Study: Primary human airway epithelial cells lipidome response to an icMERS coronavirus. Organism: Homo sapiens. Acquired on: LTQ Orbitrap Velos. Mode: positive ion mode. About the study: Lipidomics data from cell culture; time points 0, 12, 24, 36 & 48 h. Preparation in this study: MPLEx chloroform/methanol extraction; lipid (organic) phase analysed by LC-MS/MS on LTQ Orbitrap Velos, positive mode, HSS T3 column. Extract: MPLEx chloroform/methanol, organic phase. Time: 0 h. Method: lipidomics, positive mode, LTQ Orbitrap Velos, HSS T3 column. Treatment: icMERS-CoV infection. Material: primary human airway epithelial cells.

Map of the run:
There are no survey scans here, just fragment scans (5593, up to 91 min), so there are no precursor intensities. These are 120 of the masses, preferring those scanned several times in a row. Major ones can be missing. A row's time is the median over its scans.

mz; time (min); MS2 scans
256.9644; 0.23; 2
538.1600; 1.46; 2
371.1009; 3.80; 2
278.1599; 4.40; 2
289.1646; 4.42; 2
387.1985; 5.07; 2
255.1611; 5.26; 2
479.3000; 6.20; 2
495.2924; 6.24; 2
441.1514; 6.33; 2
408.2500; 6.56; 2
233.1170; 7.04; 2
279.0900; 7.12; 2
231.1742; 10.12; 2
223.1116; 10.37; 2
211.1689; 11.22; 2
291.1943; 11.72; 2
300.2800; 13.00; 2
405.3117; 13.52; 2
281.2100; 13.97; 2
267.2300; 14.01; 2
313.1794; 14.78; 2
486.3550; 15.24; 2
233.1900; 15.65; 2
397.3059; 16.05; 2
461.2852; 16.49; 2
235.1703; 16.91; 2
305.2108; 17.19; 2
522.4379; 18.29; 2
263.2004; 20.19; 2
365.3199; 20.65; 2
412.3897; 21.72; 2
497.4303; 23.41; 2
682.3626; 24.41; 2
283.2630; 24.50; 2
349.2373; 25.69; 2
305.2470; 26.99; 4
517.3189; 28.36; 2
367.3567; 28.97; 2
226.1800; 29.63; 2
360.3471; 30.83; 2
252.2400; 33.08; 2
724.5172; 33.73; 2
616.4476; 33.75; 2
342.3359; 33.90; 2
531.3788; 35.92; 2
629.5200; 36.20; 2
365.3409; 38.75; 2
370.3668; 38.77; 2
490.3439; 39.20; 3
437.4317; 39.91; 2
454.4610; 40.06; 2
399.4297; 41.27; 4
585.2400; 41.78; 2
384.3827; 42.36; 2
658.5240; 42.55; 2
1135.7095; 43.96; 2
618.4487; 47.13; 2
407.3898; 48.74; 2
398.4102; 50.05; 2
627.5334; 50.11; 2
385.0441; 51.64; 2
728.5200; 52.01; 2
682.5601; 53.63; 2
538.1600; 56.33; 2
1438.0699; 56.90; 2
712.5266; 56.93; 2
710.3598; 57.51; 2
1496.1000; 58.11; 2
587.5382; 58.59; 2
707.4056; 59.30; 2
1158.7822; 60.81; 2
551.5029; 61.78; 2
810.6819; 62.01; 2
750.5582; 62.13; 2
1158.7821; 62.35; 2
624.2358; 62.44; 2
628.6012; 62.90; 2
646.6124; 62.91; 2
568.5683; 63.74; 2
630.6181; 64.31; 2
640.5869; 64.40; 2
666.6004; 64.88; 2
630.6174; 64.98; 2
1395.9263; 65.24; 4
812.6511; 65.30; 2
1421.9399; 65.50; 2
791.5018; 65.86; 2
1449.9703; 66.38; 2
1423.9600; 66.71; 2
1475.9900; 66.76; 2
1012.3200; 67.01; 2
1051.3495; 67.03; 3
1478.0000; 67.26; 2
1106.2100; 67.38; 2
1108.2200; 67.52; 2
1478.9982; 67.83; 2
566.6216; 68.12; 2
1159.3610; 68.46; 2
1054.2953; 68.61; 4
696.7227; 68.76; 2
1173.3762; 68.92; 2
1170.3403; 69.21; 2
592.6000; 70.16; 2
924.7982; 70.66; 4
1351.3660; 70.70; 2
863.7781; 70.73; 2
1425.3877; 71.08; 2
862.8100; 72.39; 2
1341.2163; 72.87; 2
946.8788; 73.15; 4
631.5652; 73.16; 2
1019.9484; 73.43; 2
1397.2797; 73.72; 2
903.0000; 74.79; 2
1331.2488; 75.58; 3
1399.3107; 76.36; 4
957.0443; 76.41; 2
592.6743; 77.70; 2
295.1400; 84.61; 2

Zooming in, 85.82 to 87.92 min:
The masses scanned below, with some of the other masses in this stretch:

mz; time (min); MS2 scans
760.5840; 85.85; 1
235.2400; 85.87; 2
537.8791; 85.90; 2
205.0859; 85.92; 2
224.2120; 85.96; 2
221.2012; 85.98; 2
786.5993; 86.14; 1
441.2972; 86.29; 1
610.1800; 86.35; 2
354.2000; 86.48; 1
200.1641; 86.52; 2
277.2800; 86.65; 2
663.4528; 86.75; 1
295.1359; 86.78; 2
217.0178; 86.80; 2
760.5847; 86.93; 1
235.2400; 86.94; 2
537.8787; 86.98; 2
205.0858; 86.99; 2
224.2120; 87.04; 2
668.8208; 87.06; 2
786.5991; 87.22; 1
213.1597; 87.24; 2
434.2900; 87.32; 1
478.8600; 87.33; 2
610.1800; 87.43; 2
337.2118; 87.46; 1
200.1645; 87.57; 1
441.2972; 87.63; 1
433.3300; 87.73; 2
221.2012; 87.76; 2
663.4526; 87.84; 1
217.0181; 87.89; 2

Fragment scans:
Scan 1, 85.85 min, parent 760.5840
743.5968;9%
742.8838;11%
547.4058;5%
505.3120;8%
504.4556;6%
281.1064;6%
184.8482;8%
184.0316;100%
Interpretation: Composition C42H83NO8P+; not identified further. Likely class: Glycerophospholipids.
Assigned peaks:
  m/z 504.4556 C29H63NO3P+

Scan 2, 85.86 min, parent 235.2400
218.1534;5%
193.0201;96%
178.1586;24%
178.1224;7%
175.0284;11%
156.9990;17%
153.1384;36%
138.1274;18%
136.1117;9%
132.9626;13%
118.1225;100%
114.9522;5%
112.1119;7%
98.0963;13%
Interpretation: Possibly a dimer of the ion at 118.1225. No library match. No formula scored well.

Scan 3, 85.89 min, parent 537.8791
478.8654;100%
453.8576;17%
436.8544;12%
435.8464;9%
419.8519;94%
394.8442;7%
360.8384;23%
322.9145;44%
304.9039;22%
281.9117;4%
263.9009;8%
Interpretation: Likely inorganic or metal-containing ion.

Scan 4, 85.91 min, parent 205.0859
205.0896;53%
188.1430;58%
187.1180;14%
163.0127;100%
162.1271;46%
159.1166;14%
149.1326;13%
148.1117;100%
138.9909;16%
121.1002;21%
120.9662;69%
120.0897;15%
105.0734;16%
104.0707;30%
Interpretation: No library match. No formula scored well.

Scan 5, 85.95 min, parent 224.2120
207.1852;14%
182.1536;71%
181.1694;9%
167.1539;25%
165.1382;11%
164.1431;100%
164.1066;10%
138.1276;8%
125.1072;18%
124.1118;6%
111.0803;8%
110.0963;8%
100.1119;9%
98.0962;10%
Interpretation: C13H26N3+; most likely C13H25N3 as [M+H]+. No structure assigned.
Assigned peaks:
  m/z 98.0962 C6H12N+
  m/z 100.1119 C6H14N+
  m/z 110.0963 C7H12N+
  m/z 124.1118 C8H14N+
  m/z 125.1072 C7H13N2+ (C6H13N lost)
  m/z 138.1276 C9H16N+ (C4H10N2 lost)
  m/z 164.1431 C11H18N+ (C2H8N2 lost)
  m/z 165.1382 C10H17N2+ (C3H9N lost)
  m/z 167.1539 C10H19N2+ (C3H7N lost)
  m/z 181.1694 C11H21N2+ (C2H5N lost)
  m/z 207.1852 C13H23N2+ (NH3 lost)
Candidates for C13H25N3 [M+H]+, with the chance of each:
  CC(C)C1N2CC3(C)CN1CC(C)(C2)C3N: 11%
  not listed: 89%

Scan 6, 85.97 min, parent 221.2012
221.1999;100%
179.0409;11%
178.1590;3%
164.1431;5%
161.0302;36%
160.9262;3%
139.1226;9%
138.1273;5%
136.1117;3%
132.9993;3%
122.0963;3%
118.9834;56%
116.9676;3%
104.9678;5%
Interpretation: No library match. No formula scored well. Low-mass fragments fit 164.1431 C11H18N+, 139.1226 C8H15N2+, 138.1273 C9H16N+, 136.1117 C9H14N+.

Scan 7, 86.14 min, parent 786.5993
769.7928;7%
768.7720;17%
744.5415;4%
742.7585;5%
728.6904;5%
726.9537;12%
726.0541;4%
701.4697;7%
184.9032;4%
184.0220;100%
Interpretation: Ion formula probably C44H85NO8P+.

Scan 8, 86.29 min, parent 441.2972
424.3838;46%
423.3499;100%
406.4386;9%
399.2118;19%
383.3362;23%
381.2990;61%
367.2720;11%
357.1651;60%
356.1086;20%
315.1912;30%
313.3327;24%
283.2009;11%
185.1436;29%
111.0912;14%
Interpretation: Ion formula probably C26H42NaO4+. This ion alone may not settle the call.

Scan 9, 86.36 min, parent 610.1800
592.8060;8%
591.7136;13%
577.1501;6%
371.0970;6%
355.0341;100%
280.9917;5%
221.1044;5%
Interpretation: Likely siloxane background ion. A better scan would help confirm this.

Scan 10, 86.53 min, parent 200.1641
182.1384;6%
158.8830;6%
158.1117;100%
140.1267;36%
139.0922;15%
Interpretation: Ion formula probably C11H22NO2+. Some main peaks are unassigned, so the spectrum may be mixed.

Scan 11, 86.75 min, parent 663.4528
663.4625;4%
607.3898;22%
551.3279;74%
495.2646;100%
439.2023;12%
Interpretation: [M+H]+ of C42H63O4P, probably Tris(2,4-di-tert-butylphenyl)phosphate, CC(C)(C)c1ccc(OP(=O)(Oc2ccc(C(C)(C)C)cc2C(C)(C)C)Oc2ccc(C(C)(C)C)cc2C(C)(C)C)c(C(C)(C)C)c1.
Assigned peaks:
  m/z 439.2023 C26H32O4P+
  m/z 495.2646 C30H40O4P+
  m/z 551.3279 C34H48O4P+
  m/z 607.3898 C38H56O4P+ (C4H8 lost)
Candidates for C42H63O4P [M+H]+, with the chance of each:
  Tris(2,4-di-tert-butylphenyl)phosphate, CC(C)(C)c1ccc(OP(=O)(Oc2ccc(C(C)(C)C)cc2C(C)(C)C)Oc2ccc(C(C)(C)C)cc2C(C)(C)C)c(C(C)(C)C)c1: 80%
  tris(3,5-ditert-butylphenyl) phosphate, CC(C)(C)c1cc(OP(=O)(Oc2cc(C(C)(C)C)cc(C(C)(C)C)c2)Oc2cc(C(C)(C)C)cc(C(C)(C)C)c2)cc(C(C)(C)C)c1: 4%
  not listed: 16%

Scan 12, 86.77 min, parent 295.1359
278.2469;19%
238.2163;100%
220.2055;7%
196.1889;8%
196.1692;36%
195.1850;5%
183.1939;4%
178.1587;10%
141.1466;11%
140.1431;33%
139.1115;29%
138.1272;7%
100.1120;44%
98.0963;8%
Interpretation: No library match. No formula scored well. Low-mass fragments fit 139.1115 C9H15O+, 100.1120 C6H14N+, 98.0963 C6H12N+.

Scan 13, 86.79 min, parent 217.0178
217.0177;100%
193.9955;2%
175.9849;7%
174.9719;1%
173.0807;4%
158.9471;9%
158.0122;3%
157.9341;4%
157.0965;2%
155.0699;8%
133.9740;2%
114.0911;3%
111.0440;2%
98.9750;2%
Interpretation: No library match. No formula scored well. Neutral losses: C3H6 to 174.9719. Low-mass fragments fit 111.0440 C6H7O2+.

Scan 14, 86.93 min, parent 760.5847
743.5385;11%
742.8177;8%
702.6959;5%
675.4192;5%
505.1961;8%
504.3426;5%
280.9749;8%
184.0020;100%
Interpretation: Ion formula probably C42H83NO8P+.

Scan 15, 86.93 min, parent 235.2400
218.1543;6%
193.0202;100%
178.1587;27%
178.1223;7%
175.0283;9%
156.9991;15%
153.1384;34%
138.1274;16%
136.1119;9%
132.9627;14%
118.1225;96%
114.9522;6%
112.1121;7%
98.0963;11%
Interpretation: Possibly a dimer of the ion at 118.1225. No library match. No formula scored well.

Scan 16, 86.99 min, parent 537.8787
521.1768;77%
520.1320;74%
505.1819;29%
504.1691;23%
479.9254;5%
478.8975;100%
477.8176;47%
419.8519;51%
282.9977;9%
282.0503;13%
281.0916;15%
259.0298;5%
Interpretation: Likely inorganic or metal-containing ion. A better scan would help confirm this.

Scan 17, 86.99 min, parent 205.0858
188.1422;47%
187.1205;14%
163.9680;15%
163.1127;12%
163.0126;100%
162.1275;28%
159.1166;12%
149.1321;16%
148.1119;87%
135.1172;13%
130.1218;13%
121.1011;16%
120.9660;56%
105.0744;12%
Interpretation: Ion formula probably C12H13O3+. The call may need more than this one scan.

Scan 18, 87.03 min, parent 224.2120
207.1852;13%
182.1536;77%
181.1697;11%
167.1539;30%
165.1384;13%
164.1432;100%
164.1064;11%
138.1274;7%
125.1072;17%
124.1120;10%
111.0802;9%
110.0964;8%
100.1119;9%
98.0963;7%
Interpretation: C13H26N3+; most likely C13H25N3 as [M+H]+. No structure assigned.
Assigned peaks:
  m/z 98.0963 C6H12N+
  m/z 100.1119 C6H14N+
  m/z 110.0964 C7H12N+
  m/z 124.1120 C8H14N+
  m/z 125.1072 C7H13N2+ (C6H13N lost)
  m/z 138.1274 C9H16N+ (C4H10N2 lost)
  m/z 164.1432 C11H18N+ (C2H8N2 lost)
  m/z 165.1384 C10H17N2+ (C3H9N lost)
  m/z 167.1539 C10H19N2+ (C3H7N lost)
  m/z 181.1697 C11H21N2+ (C2H5N lost)
  m/z 207.1852 C13H23N2+ (NH3 lost)
Candidates for C13H25N3 [M+H]+, with the chance of each:
  CC(C)C1N2CC3(C)CN1CC(C)(C2)C3N: 11%
  not listed: 89%

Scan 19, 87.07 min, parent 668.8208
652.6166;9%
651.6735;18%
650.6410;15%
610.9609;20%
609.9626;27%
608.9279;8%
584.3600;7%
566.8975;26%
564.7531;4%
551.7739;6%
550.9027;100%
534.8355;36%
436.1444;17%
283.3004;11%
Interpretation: Likely inorganic or metal-containing ion.

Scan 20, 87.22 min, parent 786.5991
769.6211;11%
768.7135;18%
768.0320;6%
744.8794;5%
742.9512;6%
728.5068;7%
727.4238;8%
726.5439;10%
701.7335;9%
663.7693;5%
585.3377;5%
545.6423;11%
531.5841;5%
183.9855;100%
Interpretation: Ion formula probably C44H85NO8P+. Some main peaks are unassigned, so the spectrum may be mixed.

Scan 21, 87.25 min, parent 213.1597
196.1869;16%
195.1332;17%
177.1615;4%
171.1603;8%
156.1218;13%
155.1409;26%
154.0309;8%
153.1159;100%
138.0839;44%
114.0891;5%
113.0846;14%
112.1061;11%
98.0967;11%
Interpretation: Composition C11H21N2O2+; not identified further. A better scan would help confirm this. Some main peaks are unassigned, so the spectrum may be mixed.

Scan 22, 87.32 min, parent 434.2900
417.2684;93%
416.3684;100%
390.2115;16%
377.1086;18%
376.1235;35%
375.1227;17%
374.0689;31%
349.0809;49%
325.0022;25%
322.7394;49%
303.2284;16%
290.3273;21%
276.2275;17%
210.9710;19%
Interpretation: Ion formula probably C25H40NO5+. Some main peaks are unassigned, so the spectrum may be mixed.

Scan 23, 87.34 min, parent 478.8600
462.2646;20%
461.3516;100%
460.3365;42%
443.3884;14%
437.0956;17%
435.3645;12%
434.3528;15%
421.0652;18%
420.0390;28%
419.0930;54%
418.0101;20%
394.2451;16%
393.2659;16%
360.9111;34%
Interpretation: Likely inorganic or metal-containing ion. A better scan would help confirm this.

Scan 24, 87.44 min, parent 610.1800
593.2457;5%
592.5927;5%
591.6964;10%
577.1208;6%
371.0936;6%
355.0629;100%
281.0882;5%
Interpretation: Likely siloxane background ion. A better scan would help confirm this.

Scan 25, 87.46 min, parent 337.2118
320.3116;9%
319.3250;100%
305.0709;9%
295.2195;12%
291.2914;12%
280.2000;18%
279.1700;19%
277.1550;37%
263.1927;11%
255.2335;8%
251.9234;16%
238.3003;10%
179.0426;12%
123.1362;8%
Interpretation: Ion formula probably C18H29N2O4+. Some main peaks are unassigned, so the spectrum may be mixed.

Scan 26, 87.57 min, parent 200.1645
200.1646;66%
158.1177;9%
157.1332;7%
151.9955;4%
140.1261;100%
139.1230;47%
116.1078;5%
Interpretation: Ion formula probably C11H22NO2+. A better scan would help confirm this.

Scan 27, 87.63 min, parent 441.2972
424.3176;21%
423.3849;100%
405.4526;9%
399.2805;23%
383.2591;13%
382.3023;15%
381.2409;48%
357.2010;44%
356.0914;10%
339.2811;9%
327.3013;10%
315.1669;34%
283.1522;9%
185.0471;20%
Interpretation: Ion formula probably C26H42NaO4+.

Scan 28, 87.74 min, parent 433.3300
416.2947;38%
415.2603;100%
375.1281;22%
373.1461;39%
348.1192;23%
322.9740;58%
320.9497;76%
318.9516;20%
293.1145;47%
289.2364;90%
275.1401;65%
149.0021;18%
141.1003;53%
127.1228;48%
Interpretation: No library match. No formula scored well. Low-mass fragments fit 127.1228 C7H15N2+.

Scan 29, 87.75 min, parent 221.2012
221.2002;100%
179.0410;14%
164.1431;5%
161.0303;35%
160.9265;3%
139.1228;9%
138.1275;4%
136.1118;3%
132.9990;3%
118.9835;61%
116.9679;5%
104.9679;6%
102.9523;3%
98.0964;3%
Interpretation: Ion formula probably C14H25N2+. A better scan would help confirm this.

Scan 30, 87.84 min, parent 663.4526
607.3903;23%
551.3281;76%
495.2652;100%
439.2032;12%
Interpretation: [M+H]+ of C42H63O4P, probably Tris(2,4-di-tert-butylphenyl)phosphate, CC(C)(C)c1ccc(OP(=O)(Oc2ccc(C(C)(C)C)cc2C(C)(C)C)Oc2ccc(C(C)(C)C)cc2C(C)(C)C)c(C(C)(C)C)c1.
Assigned peaks:
  m/z 439.2032 C26H32O4P+
  m/z 495.2652 C30H40O4P+
  m/z 551.3281 C34H48O4P+
  m/z 607.3903 C38H56O4P+ (C4H8 lost)
Candidates for C42H63O4P [M+H]+, with the chance of each:
  Tris(2,4-di-tert-butylphenyl)phosphate, CC(C)(C)c1ccc(OP(=O)(Oc2ccc(C(C)(C)C)cc2C(C)(C)C)Oc2ccc(C(C)(C)C)cc2C(C)(C)C)c(C(C)(C)C)c1: 80%
  tris(3,5-ditert-butylphenyl) phosphate, CC(C)(C)c1cc(OP(=O)(Oc2cc(C(C)(C)C)cc(C(C)(C)C)c2)Oc2cc(C(C)(C)C)cc(C(C)(C)C)c2)cc(C(C)(C)C)c1: 4%
  not listed: 16%

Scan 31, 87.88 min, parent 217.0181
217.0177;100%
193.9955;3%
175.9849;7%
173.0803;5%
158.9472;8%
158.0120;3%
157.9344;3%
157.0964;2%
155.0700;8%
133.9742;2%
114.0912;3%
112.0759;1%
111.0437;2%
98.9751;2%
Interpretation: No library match. No formula scored well.

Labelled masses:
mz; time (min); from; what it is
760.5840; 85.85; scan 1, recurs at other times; C42H83NO8P+ (perhaps background, or a peak's tail)
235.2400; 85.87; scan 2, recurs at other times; unknown (perhaps background, or a peak's tail)
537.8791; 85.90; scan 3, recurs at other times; probably an inorganic or metal-containing ion (perhaps background, or a peak's tail)
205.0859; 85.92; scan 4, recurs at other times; unknown (perhaps background, or a peak's tail)
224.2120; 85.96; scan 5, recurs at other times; probably C13H25N3 [M+H]+ (perhaps background, or a peak's tail)
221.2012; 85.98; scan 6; unknown
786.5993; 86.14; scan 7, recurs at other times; tentatively C44H85NO8P+ (perhaps background, or a peak's tail)
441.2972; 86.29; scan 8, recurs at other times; tentatively C26H42NaO4+ (perhaps background, or a peak's tail)
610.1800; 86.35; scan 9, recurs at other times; probably a siloxane background ion (perhaps background, or a peak's tail)
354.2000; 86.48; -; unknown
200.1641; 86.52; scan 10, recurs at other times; tentatively C11H22NO2+ (the spectrum may be mixed) (perhaps background, or a peak's tail)
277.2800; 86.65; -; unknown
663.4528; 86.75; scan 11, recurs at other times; likely Tris(2,4-di-tert-butylphenyl)phosphate, C42H63O4P [M+H]+, usually a lab contaminant (perhaps background, or a peak's tail)
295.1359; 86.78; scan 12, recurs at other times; unknown (perhaps background, or a peak's tail)
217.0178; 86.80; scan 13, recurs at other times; unknown (perhaps background, or a peak's tail)
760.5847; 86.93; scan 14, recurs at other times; tentatively C42H83NO8P+ (perhaps background, or a peak's tail)
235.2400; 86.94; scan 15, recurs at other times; unknown (perhaps background, or a peak's tail)
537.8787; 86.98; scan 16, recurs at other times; probably an inorganic or metal-containing ion (perhaps background, or a peak's tail)
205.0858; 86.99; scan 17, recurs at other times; tentatively C12H13O3+ (perhaps background, or a peak's tail)
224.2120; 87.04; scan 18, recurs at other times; probably C13H25N3 [M+H]+ (perhaps background, or a peak's tail)
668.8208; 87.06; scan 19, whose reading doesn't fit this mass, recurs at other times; unknown (perhaps background, or a peak's tail)
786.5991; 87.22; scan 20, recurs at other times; tentatively C44H85NO8P+ (the spectrum may be mixed) (perhaps background, or a peak's tail)
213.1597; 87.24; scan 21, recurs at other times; probably C11H21N2O2+ (the spectrum may be mixed) (perhaps background, or a peak's tail)
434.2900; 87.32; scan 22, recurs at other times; tentatively C25H40NO5+ (the spectrum may be mixed) (perhaps background, or a peak's tail)
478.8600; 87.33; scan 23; probably an inorganic or metal-containing ion
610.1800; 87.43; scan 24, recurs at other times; probably a siloxane background ion (perhaps background, or a peak's tail)
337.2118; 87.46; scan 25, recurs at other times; tentatively C18H29N2O4+ (the spectrum may be mixed) (perhaps background, or a peak's tail)
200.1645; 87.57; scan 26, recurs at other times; tentatively C11H22NO2+ (perhaps background, or a peak's tail)
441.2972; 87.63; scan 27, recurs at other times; tentatively C26H42NaO4+ (perhaps background, or a peak's tail)
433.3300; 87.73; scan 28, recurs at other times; unknown (perhaps background, or a peak's tail)
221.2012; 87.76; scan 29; tentatively C14H25N2+
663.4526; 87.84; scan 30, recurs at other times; likely Tris(2,4-di-tert-butylphenyl)phosphate, C42H63O4P [M+H]+, usually a lab contaminant (perhaps background, or a peak's tail)
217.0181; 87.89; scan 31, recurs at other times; unknown (perhaps background, or a peak's tail)